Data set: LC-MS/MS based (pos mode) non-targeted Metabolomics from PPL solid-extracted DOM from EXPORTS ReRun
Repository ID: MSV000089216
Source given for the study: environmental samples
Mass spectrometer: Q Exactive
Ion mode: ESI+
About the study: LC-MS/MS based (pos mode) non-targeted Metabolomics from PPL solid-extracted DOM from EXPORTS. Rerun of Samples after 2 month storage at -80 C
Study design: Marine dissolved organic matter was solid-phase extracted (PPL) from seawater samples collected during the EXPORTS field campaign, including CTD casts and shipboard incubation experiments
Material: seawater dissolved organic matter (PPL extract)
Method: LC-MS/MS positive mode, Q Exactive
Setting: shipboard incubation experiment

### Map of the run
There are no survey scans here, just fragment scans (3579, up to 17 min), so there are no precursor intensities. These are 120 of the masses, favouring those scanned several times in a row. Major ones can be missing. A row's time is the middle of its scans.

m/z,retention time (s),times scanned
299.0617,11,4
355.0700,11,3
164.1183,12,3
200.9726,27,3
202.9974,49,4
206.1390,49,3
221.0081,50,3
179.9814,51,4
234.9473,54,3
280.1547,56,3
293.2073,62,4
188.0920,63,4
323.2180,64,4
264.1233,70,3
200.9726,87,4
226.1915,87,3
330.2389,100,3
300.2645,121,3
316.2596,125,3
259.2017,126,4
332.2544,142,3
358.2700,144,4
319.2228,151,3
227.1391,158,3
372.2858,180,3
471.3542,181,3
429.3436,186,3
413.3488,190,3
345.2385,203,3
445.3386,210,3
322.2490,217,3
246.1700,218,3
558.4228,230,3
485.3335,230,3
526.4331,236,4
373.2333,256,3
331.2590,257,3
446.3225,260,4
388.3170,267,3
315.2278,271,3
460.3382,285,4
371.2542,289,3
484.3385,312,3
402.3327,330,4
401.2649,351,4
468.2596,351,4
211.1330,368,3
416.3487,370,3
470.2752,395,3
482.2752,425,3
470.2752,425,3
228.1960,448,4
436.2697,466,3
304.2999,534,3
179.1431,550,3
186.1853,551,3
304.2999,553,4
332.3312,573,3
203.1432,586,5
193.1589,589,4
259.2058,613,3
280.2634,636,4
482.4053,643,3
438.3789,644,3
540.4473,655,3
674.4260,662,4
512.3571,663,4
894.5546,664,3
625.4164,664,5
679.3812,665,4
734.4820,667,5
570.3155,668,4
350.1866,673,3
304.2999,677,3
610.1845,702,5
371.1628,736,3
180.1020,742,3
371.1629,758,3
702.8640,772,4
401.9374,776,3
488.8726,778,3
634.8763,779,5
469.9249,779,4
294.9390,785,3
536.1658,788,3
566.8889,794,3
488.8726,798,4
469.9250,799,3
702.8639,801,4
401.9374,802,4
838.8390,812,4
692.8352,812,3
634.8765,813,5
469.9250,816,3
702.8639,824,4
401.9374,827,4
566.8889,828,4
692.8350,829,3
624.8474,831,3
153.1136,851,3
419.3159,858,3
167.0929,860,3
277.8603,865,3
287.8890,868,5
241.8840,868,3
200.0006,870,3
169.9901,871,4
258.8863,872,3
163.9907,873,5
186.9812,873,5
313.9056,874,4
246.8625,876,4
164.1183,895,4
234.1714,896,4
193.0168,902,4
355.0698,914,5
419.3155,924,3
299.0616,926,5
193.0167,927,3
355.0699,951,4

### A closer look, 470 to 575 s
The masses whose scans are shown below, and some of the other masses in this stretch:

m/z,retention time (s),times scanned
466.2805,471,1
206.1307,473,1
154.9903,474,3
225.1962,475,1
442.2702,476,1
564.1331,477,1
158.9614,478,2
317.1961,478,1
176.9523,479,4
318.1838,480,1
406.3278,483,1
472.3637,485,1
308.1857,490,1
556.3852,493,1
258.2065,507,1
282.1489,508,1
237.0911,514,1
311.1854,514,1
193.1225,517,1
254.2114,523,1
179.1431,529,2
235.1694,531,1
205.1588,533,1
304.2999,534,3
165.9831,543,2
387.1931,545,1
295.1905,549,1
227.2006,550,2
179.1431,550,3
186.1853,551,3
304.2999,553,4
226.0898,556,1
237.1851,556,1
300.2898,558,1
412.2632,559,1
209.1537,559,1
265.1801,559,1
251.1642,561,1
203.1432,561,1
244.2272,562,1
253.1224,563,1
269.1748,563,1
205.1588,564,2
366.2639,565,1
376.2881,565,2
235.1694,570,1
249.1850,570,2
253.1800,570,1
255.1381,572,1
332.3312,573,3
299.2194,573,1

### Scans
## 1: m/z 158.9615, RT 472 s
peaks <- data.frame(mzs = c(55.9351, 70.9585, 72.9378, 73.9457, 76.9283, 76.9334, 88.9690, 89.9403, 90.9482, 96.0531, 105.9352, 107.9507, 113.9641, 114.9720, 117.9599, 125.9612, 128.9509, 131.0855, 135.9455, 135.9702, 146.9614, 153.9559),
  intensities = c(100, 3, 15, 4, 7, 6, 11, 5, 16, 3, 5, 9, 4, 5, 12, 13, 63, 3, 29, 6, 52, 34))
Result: Reads as salt cluster ion.

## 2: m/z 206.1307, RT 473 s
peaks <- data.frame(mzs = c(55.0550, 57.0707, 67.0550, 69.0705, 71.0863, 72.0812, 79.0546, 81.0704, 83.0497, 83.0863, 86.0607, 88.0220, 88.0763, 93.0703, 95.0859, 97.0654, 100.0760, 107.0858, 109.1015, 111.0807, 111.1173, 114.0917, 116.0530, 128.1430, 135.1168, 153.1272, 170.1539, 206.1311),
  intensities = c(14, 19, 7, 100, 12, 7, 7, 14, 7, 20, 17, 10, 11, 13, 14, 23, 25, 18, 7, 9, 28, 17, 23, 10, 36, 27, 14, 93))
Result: Losses from the precursor: HCl to 170.1539. Small ions: 170.1539 C10H20NO+, 135.1168 C10H15+, 114.0917 C6H12NO+, 111.1173 C8H15+, 111.0807 C7H11O+, 109.1015 C8H13+, 107.0858 C8H11+, 100.0760 C5H10NO+, 97.0654 C6H9O+, 95.0859 C7H11+, 93.0703 C7H9+, 88.0763 C4H10NO+, 86.0607 C4H8NO+, 83.0497 C5H7O+, 81.0704 C6H9+, 79.0546 C6H7+, 72.0812 C4H10N+, 69.0705 C5H9+. Formula: undetermined. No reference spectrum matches.

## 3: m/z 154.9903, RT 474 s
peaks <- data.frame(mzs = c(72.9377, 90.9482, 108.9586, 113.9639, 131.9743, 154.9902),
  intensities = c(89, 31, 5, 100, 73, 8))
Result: Reads as inorganic or metal-containing ion.

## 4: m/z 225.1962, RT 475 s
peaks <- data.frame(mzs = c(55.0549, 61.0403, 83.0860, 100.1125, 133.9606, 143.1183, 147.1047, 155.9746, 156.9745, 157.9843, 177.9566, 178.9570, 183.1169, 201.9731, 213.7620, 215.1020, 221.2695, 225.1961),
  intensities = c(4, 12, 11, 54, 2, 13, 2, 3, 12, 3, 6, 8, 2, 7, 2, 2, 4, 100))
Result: [M+H]+ of C13H24N2O, probably Dicyclohexylurea, O=C(NC1CCCCC1)NC1CCCCC1. Likely class: Organic carbonic acids and derivatives. This scan alone may not settle the call.
Fragment ions: 225.1961 precursor | 143.1183 C7H15N2O+ (C6H10 lost) | 100.1125 C6H14N+ | 83.0860 C6H11+ | 55.0549 C4H7+
Candidates for C13H24N2O [M+H]+, with the chance of each: Dicyclohexylurea, O=C(NC1CCCCC1)NC1CCCCC1 (0.79) | none of these (0.21)

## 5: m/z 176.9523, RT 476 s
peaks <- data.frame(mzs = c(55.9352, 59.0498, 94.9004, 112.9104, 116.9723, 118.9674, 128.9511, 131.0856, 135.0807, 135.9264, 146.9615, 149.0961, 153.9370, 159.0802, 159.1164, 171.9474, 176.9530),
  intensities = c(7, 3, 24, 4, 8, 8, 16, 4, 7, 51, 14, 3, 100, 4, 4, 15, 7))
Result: Reads as inorganic or metal-containing ion.

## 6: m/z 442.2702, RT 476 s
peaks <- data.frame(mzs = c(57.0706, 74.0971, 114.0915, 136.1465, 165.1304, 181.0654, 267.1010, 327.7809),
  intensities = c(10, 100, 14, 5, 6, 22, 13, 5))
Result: Ranked ion formulas (unconfirmed): C25H36N3O4+, score 0.77. The first would be C25H35N3O4 as [M+H]+. If C25H36N3O4+: assigned product ions: 181.0654 C13H9O+, 114.0915 C6H12NO+, 74.0971 C4H12N+, 57.0706 C4H9+. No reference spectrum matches.

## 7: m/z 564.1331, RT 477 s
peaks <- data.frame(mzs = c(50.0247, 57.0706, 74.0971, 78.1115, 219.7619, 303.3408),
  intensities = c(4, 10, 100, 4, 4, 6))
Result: Small ions: 74.0971 C4H12N+. Ranked ion formulas (unconfirmed): C29H26NO9S+, score 0.13. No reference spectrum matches.

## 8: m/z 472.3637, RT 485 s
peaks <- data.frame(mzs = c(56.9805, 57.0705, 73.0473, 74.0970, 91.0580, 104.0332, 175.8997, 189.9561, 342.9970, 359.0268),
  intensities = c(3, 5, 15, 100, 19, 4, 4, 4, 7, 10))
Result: Small ions: 74.0970 C4H12N+. Ranked ion formulas (unconfirmed): C26H50NO6+, score 0.38. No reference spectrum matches.

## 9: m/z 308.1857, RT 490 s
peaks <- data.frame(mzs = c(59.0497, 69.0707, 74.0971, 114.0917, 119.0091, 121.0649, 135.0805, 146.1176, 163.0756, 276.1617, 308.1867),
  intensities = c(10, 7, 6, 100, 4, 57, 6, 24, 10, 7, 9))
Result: The ion is C17H26NO4+.
Fragment ions: 308.1867 precursor | 163.0756 C10H11O2+ | 146.1176 C7H16NO2+ | 135.0805 C9H11O+ | 121.0649 C8H9O+ | 114.0917 C6H12NO+ | 74.0971 C4H12N+ | 69.0707 C5H9+ | 59.0497 C3H7O+

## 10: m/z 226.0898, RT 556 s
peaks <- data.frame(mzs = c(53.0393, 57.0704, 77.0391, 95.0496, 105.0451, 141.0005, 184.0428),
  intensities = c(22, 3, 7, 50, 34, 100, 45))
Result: C11H16NO2S+; most likely C11H15NO2S as [M+H]+. No structure assigned. Likely class: Benzene and substituted derivatives.
Fragment ions: 184.0428 C8H10NO2S+ (C3H6 lost) | 141.0005 C6H5O2S+ (C5H11N lost) | 95.0496 C6H7O+ | 77.0391 C6H5+ | 53.0393 C4H5+
Candidates for C11H15NO2S [M+H]+, with the chance of each: N-pent-4-en-2-ylbenzenesulfonamide, C=CCC(C)NS(=O)(=O)c1ccccc1 (0.19) | none of these (0.81)

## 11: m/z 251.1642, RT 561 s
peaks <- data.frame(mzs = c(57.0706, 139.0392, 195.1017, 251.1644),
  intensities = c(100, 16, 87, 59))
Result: [M+H]+ of 3,5-Di-Tert-Butyl-4-Hydroxybenzoic Acid (C15H22O3); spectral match. c1(O)c(C(C)(C)C)cc(C(=O)O)cc1C(C)(C)C. (Benzenoids / Benzene and substituted derivatives).
Fragment ions: 251.1644 precursor | 195.1017 C11H15O3+ (C4H8 lost) | 139.0392 C7H7O3+ | 57.0706 C4H9+

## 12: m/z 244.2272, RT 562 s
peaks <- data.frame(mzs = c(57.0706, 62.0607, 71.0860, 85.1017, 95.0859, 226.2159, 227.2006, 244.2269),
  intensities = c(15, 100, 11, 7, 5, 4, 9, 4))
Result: [M+H]+ of C14H29NO2: N-lauroylethanolamine, CCCCCCCCCCCC(=O)NCCO, or an isomer much like it. Likely class: Organonitrogen compounds.
Fragment ions: 244.2269 precursor | 227.2006 C14H27O2+ (NH3 lost) | 95.0859 C7H11+ | 85.1017 C6H13+ | 71.0860 C5H11+ | 62.0607 C2H8NO+ | 57.0706 C4H9+

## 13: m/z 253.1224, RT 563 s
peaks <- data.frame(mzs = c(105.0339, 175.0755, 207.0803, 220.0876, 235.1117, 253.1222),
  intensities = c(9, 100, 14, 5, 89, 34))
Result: C17H17O2+; most likely C17H16O2 as [M+H]+. No structure assigned.
Fragment ions: 253.1222 precursor | 235.1117 C17H15O+ (H2O lost) | 207.0803 C15H11O+ (C2H6O lost) | 175.0755 C11H11O2+ (C6H6 lost) | 105.0339 C7H5O+

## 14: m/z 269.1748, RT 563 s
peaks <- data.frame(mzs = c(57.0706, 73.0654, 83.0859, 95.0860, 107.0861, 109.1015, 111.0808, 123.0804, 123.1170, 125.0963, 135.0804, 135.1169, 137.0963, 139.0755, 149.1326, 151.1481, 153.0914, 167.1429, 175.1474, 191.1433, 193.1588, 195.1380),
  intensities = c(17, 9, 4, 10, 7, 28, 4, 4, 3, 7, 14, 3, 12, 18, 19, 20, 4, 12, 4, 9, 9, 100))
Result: C15H25O4+; most likely C15H24O4 as [M+H]+. No structure assigned.
Fragment ions: 195.1380 C12H19O2+ (C3H6O2 lost) | 193.1588 C13H21O+ (C2H4O3 lost) | 191.1433 C13H19O+ (C2H6O3 lost) | 167.1429 C11H19O+ | 151.1481 C11H19+ | 149.1326 C11H17+ | 139.0755 C8H11O2+ | 137.0963 C9H13O+ | 135.0804 C9H11O+ | 125.0963 C8H13O+ | 109.1015 C8H13+ | 107.0861 C8H11+ | 95.0860 C7H11+ | 73.0654 C4H9O+ | 57.0706 C4H9+

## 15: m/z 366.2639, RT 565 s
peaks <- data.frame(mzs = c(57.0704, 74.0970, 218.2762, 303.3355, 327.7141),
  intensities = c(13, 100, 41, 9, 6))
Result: The ion is C21H36NO4+.
Fragment ions: 74.0970 C4H12N+ | 57.0704 C4H9+

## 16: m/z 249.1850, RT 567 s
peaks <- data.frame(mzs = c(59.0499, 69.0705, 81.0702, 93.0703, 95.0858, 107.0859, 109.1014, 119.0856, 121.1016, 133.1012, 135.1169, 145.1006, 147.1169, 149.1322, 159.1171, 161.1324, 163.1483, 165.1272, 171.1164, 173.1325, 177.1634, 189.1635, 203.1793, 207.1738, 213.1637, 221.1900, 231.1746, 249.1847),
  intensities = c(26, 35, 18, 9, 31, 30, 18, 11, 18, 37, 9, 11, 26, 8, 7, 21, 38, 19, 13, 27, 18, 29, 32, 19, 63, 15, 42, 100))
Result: The ion is C16H25O2+.
Fragment ions: 249.1847 precursor | 231.1746 C16H23O+ (H2O lost) | 221.1900 C15H25O+ (CO lost) | 213.1637 C16H21+ (2 H2O lost) | 203.1793 C15H23+ (CH2O2 lost) | 189.1635 C14H21+ (C2H4O2 lost) | 177.1634 C13H21+ (C3H4O2 lost) | 173.1325 C13H17+ (C3H8O2 lost) | 171.1164 C13H15+ | 165.1272 C11H17O+ (C5H8O lost) | 163.1483 C12H19+ (C4H6O2 lost) | 161.1324 C12H17+ (C4H8O2 lost) | 159.1171 C12H15+ (C4H10O2 lost) | 149.1322 C11H17+ | 147.1169 C11H15+ | 145.1006 C11H13+ | 135.1169 C10H15+ | 133.1012 C10H13+ | 121.1016 C9H13+ | 119.0856 C9H11+ | 109.1014 C8H13+ | 107.0859 C8H11+ | 95.0858 C7H11+ | 93.0703 C7H9+ | 81.0702 C6H9+ | 69.0705 C5H9+ | 59.0499 C3H7O+

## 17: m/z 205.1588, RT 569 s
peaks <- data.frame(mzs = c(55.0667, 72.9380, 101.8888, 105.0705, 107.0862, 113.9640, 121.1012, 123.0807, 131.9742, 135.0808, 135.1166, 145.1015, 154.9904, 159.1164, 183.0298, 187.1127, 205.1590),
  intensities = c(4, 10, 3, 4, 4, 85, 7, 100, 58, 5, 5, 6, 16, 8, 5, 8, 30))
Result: The ion is C14H21O+. This scan alone may not settle the call.

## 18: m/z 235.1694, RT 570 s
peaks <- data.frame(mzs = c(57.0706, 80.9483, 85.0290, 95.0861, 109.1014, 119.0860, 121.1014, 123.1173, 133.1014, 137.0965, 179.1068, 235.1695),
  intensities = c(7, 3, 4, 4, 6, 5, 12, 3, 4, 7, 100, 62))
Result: The ion is C15H23O2+.
Fragment ions: 235.1695 precursor | 179.1068 C11H15O2+ (C4H8 lost) | 137.0965 C9H13O+ (C6H10O lost) | 121.1014 C9H13+ | 119.0860 C9H11+ | 109.1014 C8H13+ | 57.0706 C4H9+

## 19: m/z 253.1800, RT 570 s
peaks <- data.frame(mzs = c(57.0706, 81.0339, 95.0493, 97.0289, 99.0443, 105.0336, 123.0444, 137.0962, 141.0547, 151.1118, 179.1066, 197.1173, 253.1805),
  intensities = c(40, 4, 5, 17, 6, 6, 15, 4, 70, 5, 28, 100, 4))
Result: C15H25O3+; most likely C15H24O3 as [M+H]+. No structure assigned.
Fragment ions: 253.1805 precursor | 197.1173 C11H17O3+ (C4H8 lost) | 179.1066 C11H15O2+ (C4H10O lost) | 151.1118 C10H15O+ | 141.0547 C7H9O3+ | 123.0444 C7H7O2+ | 105.0336 C7H5O+ | 99.0443 C5H7O2+ | 97.0289 C5H5O2+ | 95.0493 C6H7O+ | 81.0339 C5H5O+ | 57.0706 C4H9+
Candidates for C15H24O3 [M+H]+, with the chance of each: 5,7-ditert-butyl-8-oxabicyclo[3.2.1]octane-3,6-dione, CC(C)(C)C1C(=O)C2(C(C)(C)C)CC(=O)CC1O2 (0.09) | CC(C)(C)CC(=O)C=CC=CC(=O)OC(C)(C)C (in silico) (0.04) | none of these (0.87)

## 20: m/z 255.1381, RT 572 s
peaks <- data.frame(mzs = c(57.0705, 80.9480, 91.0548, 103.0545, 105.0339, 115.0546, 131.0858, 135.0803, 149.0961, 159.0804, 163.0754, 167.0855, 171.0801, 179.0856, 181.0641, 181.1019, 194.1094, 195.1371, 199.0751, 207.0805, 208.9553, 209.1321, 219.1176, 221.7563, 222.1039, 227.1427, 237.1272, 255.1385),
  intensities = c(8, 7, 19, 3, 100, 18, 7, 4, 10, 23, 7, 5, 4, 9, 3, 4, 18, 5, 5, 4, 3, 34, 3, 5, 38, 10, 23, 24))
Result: C17H19O2+; most likely C17H18O2 as [M+H]+. No structure assigned.
Fragment ions: 255.1385 precursor | 237.1272 C17H17O+ (H2O lost) | 227.1427 C16H19O+ (CO lost) | 222.1039 C16H14O+• | 209.1321 C16H17+ (CH2O2 lost) | 199.0751 C13H11O2+ (C4H8 lost) | 194.1094 C15H14+• | 181.1019 C14H13+ (C3H6O2 lost) | 179.0856 C14H11+ (C3H8O2 lost) | 171.0801 C12H11O+ (C5H8O lost) | 167.0855 C13H11+ (C4H8O2 lost) | 163.0754 C10H11O2+ (C7H8 lost) | 159.0804 C11H11O+ (C6H8O lost) | 149.0961 C10H13O+ | 135.0803 C9H11O+ | 131.0858 C10H11+ | 115.0546 C9H7+ | 105.0339 C7H5O+ | 91.0548 C7H7+ | 57.0705 C4H9+

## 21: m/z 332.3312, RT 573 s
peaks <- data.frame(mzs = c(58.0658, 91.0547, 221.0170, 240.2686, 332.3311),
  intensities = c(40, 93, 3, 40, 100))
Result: [M]+ of C23H42N; probably Benzyl-dimethyl-tetradecylammonium, CCCCCCCCCCCCCC[N+](C)(C)Cc1ccccc1 or a near isomer. Likely class: Benzene and substituted derivatives.
Fragment ions: 332.3311 precursor | 240.2686 C16H34N+ (C7H8 lost) | 91.0547 C7H7+ | 58.0658 C3H8N+

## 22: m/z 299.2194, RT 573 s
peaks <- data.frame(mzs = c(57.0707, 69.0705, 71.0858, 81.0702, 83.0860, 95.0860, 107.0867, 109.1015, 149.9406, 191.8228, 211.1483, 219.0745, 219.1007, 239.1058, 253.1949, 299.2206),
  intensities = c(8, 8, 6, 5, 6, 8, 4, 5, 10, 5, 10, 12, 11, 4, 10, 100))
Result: The ion is C15H32NaO4+. This ion alone may not settle the call.

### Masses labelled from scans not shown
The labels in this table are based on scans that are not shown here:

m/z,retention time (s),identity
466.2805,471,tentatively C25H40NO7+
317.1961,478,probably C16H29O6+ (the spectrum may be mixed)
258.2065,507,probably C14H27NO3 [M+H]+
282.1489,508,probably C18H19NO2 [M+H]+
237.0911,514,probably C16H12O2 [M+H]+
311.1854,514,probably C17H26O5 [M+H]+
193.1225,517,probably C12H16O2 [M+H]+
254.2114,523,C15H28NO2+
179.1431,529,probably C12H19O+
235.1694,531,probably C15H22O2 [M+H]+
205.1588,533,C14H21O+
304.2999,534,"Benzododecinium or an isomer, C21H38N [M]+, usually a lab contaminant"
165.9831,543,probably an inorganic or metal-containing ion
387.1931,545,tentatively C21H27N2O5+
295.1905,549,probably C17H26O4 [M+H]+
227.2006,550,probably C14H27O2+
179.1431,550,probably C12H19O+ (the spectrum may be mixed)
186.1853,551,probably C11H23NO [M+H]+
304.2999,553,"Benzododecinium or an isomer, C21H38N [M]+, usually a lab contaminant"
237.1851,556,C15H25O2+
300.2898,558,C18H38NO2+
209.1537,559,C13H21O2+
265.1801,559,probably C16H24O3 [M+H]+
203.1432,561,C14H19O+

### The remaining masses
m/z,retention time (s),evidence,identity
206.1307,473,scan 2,unknown
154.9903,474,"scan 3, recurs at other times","probably an inorganic or metal-containing ion (perhaps background, or a peak's tail)"
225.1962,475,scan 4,"likely Dicyclohexylurea, C13H24N2O [M+H]+, usually a lab contaminant"
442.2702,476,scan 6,unknown
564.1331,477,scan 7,unknown
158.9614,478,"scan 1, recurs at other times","probably a salt cluster ion (perhaps background, or a peak's tail)"
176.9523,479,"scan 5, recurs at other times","probably an inorganic or metal-containing ion (perhaps background, or a peak's tail)"
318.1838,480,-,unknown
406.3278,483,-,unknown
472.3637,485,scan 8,unknown
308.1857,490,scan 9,C17H26NO4+
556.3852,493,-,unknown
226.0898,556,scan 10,probably C11H15NO2S [M+H]+
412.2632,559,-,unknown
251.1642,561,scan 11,"putatively 3,5-Di-Tert-Butyl-4-Hydroxybenzoic Acid, C15H22O3 [M+H]+, usually a lab contaminant"
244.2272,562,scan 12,"N-lauroylethanolamine or an isomer, C14H29NO2 [M+H]+"
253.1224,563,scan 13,probably C17H16O2 [M+H]+
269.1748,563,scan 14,probably C15H24O4 [M+H]+
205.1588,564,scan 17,probably C14H21O+
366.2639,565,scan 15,C21H36NO4+
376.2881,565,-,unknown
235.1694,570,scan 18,C15H23O2+
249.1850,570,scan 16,C16H25O2+
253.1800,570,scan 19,probably C15H24O3 [M+H]+
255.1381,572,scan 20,probably C17H18O2 [M+H]+
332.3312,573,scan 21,"likely Benzyl-dimethyl-tetradecylammonium or an isomer, C23H42N [M]+, usually a lab contaminant"
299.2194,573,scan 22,probably C15H32NaO4+